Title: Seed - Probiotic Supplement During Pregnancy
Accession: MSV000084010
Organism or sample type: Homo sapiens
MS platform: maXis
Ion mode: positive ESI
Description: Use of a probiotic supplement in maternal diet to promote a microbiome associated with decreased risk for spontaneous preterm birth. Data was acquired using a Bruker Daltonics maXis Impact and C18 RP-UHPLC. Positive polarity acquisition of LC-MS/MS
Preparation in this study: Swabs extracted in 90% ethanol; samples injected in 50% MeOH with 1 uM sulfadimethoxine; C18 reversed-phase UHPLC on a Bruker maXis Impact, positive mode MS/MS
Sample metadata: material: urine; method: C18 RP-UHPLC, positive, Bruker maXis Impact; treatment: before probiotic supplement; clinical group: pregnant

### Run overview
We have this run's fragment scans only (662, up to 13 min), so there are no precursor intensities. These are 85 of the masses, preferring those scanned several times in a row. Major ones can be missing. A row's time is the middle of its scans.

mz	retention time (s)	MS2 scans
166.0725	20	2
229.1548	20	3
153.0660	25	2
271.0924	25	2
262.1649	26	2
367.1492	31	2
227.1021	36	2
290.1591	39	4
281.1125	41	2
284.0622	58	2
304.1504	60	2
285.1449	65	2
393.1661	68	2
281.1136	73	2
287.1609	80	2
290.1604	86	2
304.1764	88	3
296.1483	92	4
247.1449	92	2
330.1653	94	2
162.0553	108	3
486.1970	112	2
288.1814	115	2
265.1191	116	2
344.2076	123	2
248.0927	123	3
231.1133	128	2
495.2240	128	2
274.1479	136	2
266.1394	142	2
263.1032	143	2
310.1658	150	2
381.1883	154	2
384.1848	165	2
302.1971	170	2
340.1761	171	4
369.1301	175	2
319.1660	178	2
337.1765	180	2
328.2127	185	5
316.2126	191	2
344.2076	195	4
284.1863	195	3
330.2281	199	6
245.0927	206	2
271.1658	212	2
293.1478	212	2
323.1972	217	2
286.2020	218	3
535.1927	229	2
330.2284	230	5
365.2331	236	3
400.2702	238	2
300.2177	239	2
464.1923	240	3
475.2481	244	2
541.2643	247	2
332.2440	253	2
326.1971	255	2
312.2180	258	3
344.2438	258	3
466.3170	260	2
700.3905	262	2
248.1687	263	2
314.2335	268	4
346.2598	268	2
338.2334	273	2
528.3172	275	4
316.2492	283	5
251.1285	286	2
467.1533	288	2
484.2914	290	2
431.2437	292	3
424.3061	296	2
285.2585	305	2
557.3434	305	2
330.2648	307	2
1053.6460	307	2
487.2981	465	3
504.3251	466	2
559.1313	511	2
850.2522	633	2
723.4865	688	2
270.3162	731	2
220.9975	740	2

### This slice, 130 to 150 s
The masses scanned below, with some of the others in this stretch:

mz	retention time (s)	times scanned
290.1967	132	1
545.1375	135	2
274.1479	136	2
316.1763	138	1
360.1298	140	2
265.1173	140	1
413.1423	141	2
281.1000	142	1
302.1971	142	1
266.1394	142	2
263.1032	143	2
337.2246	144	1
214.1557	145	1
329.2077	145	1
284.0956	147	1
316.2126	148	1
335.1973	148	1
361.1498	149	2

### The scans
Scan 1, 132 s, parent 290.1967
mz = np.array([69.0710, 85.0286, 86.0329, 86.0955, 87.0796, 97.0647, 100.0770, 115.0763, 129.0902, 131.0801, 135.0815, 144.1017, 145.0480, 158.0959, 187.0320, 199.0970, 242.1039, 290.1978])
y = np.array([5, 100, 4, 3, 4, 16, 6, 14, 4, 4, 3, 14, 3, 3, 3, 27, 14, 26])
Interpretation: acylcarnitine; CAR 7:0;O; C14H27NO5; [M+H]+. Only the carbons, unsaturation and extra oxygens of the chain are known.
Peaks: m/z 69.0710 C5H9+; m/z 85.0286 C4H5O2+; m/z 97.0647 C6H9O+ (loss of C8H19NO4); m/z 115.0763 C6H11O2+ (loss of C8H17NO3); m/z 144.1017 C7H14NO2+ (loss of C7H14O3); m/z 290.1978 C14H28NO5+ precursor

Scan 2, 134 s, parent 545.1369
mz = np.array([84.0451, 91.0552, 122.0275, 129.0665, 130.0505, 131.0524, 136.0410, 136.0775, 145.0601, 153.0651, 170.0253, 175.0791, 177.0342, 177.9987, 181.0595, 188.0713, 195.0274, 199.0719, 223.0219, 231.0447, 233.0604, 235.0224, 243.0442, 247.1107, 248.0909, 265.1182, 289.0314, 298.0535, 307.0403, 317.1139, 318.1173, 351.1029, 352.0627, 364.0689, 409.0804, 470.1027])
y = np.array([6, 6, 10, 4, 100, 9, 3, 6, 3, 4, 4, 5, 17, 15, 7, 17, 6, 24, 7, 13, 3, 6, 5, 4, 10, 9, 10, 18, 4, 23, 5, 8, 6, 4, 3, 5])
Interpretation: C21H29N4O9S2+; most likely C21H28N4O9S2 as [M+H]+. No structure assigned.
Candidates for C21H28N4O9S2 [M+H]+, with the chance of each: NC(CSSCC(NC(=O)CCC(NC(=O)Cc1ccccc1)C(=O)O)C(=O)NCC(=O)O)C(=O)O (in silico): 0.20; none of these: 0.80
Peaks: m/z 84.0451 C4H6NO+; m/z 91.0552 C7H7+; m/z 122.0275 C3H8NO2S+; m/z 129.0665 C5H9N2O2+; m/z 130.0505 C5H8NO3+; m/z 175.0791 C8H15O2S+; m/z 188.0713 C11H10NO2+; m/z 195.0274 C13H7S+; m/z 199.0719 C8H11N2O4+; m/z 265.1182 C13H17N2O4+; m/z 351.1029 C16H19N2O5S+ (loss of C5H10N2O4S)

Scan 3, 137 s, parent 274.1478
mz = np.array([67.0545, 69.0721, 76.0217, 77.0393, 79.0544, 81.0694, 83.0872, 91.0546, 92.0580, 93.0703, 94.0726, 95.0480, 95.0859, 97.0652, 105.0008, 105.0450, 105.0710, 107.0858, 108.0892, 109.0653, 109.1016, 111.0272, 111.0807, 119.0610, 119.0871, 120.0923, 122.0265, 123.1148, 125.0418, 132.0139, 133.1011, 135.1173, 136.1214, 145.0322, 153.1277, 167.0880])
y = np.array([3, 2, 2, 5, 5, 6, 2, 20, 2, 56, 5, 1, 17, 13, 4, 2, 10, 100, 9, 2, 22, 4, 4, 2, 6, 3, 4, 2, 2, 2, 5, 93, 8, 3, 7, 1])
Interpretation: The ion is C13H24NO3S+.
Peaks: m/z 77.0393 C6H5+; m/z 79.0544 C6H7+ (loss of C7H17NO3S); m/z 81.0694 C6H9+ (loss of C7H15NO3S); m/z 91.0546 C7H7+; m/z 93.0703 C7H9+ (loss of C6H15NO3S); m/z 95.0859 C7H11+ (loss of C6H13NO3S); m/z 97.0652 C6H9O+ (loss of C7H15NO2S); m/z 105.0710 C8H9+; m/z 107.0858 C8H11+ (loss of C5H13NO3S); m/z 109.1016 C8H13+ (loss of C5H11NO3S); m/z 122.0265 C3H8NO2S+ (loss of C10H16O); m/z 133.1011 C10H13+; m/z 135.1173 C10H15+ (loss of C3H9NO3S); m/z 153.1277 C10H17O+ (loss of C3H7NO2S)

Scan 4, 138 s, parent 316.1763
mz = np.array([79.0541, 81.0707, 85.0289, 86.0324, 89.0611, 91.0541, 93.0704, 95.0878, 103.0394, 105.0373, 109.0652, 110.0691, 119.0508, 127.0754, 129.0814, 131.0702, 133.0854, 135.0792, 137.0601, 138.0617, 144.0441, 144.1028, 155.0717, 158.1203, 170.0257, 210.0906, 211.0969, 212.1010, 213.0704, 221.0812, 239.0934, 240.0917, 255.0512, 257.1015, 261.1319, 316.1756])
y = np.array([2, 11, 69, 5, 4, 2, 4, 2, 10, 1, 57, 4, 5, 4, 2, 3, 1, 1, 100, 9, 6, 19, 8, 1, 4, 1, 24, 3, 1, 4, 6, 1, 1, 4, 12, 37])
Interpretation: acylcarnitine; CAR 8:2;O2; C15H25NO6; [M+H]+. The places of the oxygens and of any double bond are not determined.
Peaks: m/z 81.0707 C6H9+; m/z 85.0289 C4H5O2+; m/z 103.0394 C4H7O3+; m/z 109.0652 C7H9O+; m/z 127.0754 C7H11O2+ (loss of C8H15NO4); m/z 137.0601 C8H9O2+ (loss of C7H17NO4); m/z 144.0441 C9H6NO+; m/z 144.1028 C7H14NO2+ (loss of C8H12O4); m/z 155.0717 C8H11O3+ (loss of C7H15NO3); m/z 211.0969 C11H15O4+ (loss of C4H11NO2); m/z 316.1756 C15H26NO6+ precursor

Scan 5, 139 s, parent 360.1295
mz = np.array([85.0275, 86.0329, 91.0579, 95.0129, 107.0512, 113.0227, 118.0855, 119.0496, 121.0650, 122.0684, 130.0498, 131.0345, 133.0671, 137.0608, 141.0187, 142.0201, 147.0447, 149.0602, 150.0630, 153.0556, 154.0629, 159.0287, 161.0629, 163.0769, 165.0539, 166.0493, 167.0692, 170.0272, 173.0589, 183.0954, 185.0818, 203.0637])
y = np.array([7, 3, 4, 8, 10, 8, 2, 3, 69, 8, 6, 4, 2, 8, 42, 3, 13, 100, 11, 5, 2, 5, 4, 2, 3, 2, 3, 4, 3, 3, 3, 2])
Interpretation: C15H22NO9+; most likely C15H18O9 as [M+NH4]+. No structure assigned.
Peaks: m/z 95.0129 C5H3O2+; m/z 121.0650 C8H9O+; m/z 137.0608 C8H9O2+; m/z 141.0187 C6H5O4+; m/z 147.0447 C9H7O2+; m/z 149.0602 C9H9O2+; m/z 153.0556 C8H9O3+; m/z 159.0287 C6H7O5+

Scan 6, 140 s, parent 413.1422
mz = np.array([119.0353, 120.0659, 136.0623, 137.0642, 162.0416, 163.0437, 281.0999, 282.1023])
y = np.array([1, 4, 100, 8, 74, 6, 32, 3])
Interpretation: Level 2: N6-Threonylcarbamoyladenosine | C15H20N6O8 | [M+H]+ | O1C(CO)C(O)C(O)C1n1cnc2c(NC(=O)NC(C(=O)O)C(C)O)ncnc21.
Peaks: m/z 119.0353 C5H3N4+; m/z 120.0659 C4H10NO3+; m/z 136.0623 C5H6N5+ protonated adenine; m/z 162.0416 C6H4N5O+; m/z 281.0999 C10H13N6O4+ (loss of C5H8O4)

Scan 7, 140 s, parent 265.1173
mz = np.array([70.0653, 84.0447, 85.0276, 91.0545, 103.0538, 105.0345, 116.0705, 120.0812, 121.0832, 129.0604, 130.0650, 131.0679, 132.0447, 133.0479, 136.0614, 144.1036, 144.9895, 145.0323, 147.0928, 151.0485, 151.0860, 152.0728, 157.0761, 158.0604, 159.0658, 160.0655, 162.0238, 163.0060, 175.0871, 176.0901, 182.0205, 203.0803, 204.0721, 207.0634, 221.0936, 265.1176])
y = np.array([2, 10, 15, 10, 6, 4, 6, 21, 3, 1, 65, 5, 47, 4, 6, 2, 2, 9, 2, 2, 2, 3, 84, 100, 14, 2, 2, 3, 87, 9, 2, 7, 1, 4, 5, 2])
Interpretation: By mass alone: 157.0761 C10H9N2+, 130.0650 C9H8N+, 120.0812 C8H10N+, 116.0705 C5H10NO2+, 91.0545 C7H7+, 84.0447 C4H6NO+.

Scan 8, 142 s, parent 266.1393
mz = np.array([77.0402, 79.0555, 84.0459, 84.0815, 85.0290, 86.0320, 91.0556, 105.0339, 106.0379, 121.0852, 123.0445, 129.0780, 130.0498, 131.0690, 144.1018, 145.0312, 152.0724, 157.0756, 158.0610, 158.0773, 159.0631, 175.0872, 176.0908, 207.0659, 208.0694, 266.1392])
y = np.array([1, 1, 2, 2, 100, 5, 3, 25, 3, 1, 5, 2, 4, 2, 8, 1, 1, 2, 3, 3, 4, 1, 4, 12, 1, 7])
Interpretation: The ion is C14H20NO4+.
Peaks: m/z 85.0290 C4H5O2+ (loss of C10H15NO2); m/z 105.0339 C7H5O+ (loss of C7H15NO3); m/z 123.0445 C7H7O2+ (loss of C7H13NO2); m/z 144.1018 C7H14NO2+ (loss of C7H6O2); m/z 207.0659 C11H11O4+ (loss of C3H9N); m/z 266.1392 C14H20NO4+ precursor

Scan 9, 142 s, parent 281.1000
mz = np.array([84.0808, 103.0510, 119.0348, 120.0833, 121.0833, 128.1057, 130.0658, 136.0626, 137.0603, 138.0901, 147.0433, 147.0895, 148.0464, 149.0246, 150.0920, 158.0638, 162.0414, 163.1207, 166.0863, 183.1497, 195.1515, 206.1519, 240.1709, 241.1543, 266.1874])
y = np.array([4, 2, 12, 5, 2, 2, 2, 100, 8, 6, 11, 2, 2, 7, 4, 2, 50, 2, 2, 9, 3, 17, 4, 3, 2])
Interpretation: C10H13N6O4+; most likely C10H12N6O4 as [M+H]+. No structure assigned.
Peaks: m/z 136.0626 C5H6N5+ (loss of C5H7NO4); m/z 147.0433 C7H5N3O+•; m/z 162.0414 C6H4N5O+ (loss of C4H9NO3)

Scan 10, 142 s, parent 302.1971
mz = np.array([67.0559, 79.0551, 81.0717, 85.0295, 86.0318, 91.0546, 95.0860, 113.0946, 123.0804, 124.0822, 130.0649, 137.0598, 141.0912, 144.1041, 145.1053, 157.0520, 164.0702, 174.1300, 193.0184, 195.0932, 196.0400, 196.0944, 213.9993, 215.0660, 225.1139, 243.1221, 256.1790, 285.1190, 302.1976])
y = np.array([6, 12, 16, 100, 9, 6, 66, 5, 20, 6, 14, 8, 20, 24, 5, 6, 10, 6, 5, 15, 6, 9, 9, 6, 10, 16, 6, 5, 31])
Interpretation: A weak lead: CAR 8:1;O, C15H27NO5, [M+H]+.
Peaks: m/z 79.0551 C6H7+; m/z 85.0295 C4H5O2+; m/z 91.0546 C7H7+; m/z 95.0860 C7H11+; m/z 123.0804 C8H11O+ (loss of C7H17NO4); m/z 130.0649 C9H8N+; m/z 137.0598 C8H9O2+; m/z 141.0912 C8H13O2+ (loss of C7H15NO3); m/z 164.0702 C9H10NO2+; m/z 302.1976 C15H28NO5+ precursor

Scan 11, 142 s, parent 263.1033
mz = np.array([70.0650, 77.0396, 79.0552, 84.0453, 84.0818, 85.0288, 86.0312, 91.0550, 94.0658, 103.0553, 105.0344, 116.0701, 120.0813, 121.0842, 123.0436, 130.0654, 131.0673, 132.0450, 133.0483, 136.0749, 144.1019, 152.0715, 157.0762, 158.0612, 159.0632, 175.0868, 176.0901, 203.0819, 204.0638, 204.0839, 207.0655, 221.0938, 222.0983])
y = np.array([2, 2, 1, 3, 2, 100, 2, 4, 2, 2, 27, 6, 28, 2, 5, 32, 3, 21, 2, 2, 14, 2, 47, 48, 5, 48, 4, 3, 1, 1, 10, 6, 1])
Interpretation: C13H15N2O4+; most likely C13H14N2O4 as [M+H]+. No structure assigned.
Peaks: m/z 85.0288 C4H5O2+ (loss of C9H10N2O2); m/z 91.0550 C7H7+ (loss of C6H8N2O4); m/z 105.0344 C7H5O+ (loss of C6H10N2O3); m/z 116.0701 C5H10NO2+ (loss of C8H5NO2); m/z 120.0813 C8H10N+ (loss of C5H5NO4); m/z 123.0436 C7H7O2+ (loss of C6H8N2O2); m/z 130.0654 C9H8N+ (loss of C4H7NO4); m/z 132.0450 C8H6NO+ (loss of C5H9NO3); m/z 157.0762 C10H9N2+ (loss of C3H6O4); m/z 158.0612 C10H8NO+ (loss of C3H7NO3); m/z 175.0868 C10H11N2O+ (loss of C3H4O3); m/z 207.0655 C11H11O4+ (loss of C2H4N2)

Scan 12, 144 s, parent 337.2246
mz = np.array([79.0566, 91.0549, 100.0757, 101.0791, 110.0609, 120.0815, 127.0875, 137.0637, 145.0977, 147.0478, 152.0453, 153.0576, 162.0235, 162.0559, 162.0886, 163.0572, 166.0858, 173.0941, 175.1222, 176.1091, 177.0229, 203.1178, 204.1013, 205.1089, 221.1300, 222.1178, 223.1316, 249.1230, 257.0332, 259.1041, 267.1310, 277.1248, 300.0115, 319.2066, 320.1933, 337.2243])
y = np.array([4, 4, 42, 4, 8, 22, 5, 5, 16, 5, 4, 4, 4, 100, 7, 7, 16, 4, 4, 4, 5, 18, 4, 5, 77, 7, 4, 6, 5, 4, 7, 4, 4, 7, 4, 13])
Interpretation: By mass alone: 145.0977 C6H13N2O2+, 120.0815 C8H10N+, 110.0609 C6H8NO+.

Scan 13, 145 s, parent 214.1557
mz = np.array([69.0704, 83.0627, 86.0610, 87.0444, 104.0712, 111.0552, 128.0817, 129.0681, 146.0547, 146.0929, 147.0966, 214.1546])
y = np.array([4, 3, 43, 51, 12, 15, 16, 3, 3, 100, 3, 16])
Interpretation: C10H20N3O2+; most likely C10H19N3O2 as [M+H]+. No structure assigned.
Candidates for C10H19N3O2 [M+H]+, with the chance of each: CC(C)=CCNC(N)=NCCCC(=O)O: 0.21; N-(3-carboxypropyl)-N-(3-methyl-2-butenyl) guanidine, CC(C)=CCN(CCCC(=O)O)C(=N)N: 0.10; CC(C)=CCOC(=O)CCCN=C(N)N (in silico): 0.06; none of these: 0.63
Peaks: m/z 86.0610 C4H8NO+ (loss of C6H12N2O); m/z 87.0444 C4H7O2+ (loss of C6H13N3); m/z 104.0712 C4H10NO2+ (loss of C6H10N2); m/z 111.0552 C5H7N2O+ (loss of C5H13NO); m/z 128.0817 C5H10N3O+ (loss of C5H10O); m/z 146.0929 C5H12N3O2+ (loss of C5H8); m/z 214.1546 C10H20N3O2+ precursor

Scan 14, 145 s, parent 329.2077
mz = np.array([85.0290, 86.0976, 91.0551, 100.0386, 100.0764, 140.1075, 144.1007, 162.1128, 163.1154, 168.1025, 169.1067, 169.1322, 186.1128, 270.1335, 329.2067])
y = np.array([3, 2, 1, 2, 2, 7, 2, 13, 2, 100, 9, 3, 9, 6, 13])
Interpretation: C16H29N2O5+; most likely C16H28N2O5 as [M+H]+. No structure assigned.
Candidates for C16H28N2O5 [M+H]+, with the chance of each: C[N+](C)(C)CC(CC(=O)[O-])OC(=O)CCC(=O)N1CCCCC1 (in silico): 0.18; none of these: 0.82
Peaks: m/z 140.1075 C8H14NO+ (loss of C8H15NO4); m/z 162.1128 C7H16NO3+ (loss of C9H13NO2); m/z 168.1025 C9H14NO2+ (loss of C7H15NO3); m/z 186.1128 C9H16NO3+ (loss of C7H13NO2); m/z 270.1335 C13H20NO5+ (loss of C3H9N); m/z 329.2067 C16H29N2O5+ precursor

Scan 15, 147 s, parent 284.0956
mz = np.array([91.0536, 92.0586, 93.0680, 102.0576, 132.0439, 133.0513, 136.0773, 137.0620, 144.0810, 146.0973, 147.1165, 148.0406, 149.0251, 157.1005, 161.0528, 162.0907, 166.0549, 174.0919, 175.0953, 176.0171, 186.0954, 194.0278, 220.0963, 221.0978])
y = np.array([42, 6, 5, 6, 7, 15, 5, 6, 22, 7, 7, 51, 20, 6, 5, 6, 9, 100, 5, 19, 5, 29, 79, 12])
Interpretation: By mass alone: 146.0973 C10H12N+, 144.0810 C10H10N+, 133.0513 C6H5N4+.

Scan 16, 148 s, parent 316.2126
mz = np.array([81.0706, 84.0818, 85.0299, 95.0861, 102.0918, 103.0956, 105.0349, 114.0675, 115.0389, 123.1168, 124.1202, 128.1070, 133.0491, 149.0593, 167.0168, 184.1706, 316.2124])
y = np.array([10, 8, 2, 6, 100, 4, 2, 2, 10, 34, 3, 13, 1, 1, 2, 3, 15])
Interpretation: C16H30NO5+; most likely C16H29NO5 as [M+H]+. No structure assigned.
Candidates for C16H29NO5 [M+H]+, with the chance of each: COC(=O)CCC(=O)OCCN1C(C)(C)CC(O)CC1(C)C: 0.11; CC1(C)CC(OC(=O)CCCC(=O)O)CC(C)(C)N1CCO (in silico): 0.03; COC(=O)CCC(=O)OC1CC(C)(C)N(CCO)C(C)(C)C1 (in silico): 0.03; none of these: 0.83
Peaks: m/z 81.0706 C6H9+; m/z 84.0818 C5H10N+; m/z 95.0861 C7H11+; m/z 102.0918 C5H12NO+; m/z 115.0389 C5H7O3+; m/z 123.1168 C9H15+ (loss of C7H15NO5); m/z 128.1070 C7H14NO+ (loss of C9H16O4); m/z 316.2124 C16H30NO5+ precursor

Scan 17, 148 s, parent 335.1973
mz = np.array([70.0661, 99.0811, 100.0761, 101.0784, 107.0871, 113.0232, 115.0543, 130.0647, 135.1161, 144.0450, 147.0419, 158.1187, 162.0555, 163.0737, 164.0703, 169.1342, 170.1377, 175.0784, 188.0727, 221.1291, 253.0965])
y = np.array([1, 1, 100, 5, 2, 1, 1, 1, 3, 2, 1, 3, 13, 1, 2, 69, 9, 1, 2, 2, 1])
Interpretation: C18H27N2O4+; most likely C18H26N2O4 as [M+H]+. No structure assigned.
Peaks: m/z 100.0761 C5H10NO+; m/z 162.0555 C9H8NO2+ (loss of C9H19NO2); m/z 169.1342 C9H17N2O+ (loss of C9H10O3)

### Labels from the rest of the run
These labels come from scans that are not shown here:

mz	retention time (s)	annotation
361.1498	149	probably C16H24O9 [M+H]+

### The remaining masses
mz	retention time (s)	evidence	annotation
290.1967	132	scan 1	CAR 7:0;O, C14H27NO5 [M+H]+
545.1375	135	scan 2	probably C21H28N4O9S2 [M+H]+
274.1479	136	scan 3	C13H24NO3S+
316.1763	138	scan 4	CAR 8:2;O2, C15H25NO6 [M+H]+
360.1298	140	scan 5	probably C15H18O9 [M+NH4]+
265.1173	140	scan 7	unlabelled
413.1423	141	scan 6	putatively N6-Threonylcarbamoyladenosine, C15H20N6O8 [M+H]+
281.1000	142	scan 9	probably C10H12N6O4 [M+H]+
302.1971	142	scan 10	tentatively CAR 8:1;O, C15H27NO5 [M+H]+
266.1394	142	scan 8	C14H20NO4+
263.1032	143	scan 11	probably C13H14N2O4 [M+H]+
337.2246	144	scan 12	unlabelled
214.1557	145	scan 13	probably C10H19N3O2 [M+H]+
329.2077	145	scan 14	probably C16H28N2O5 [M+H]+
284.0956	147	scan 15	unlabelled
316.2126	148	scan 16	probably C16H29NO5 [M+H]+
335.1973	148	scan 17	probably C18H26N2O4 [M+H]+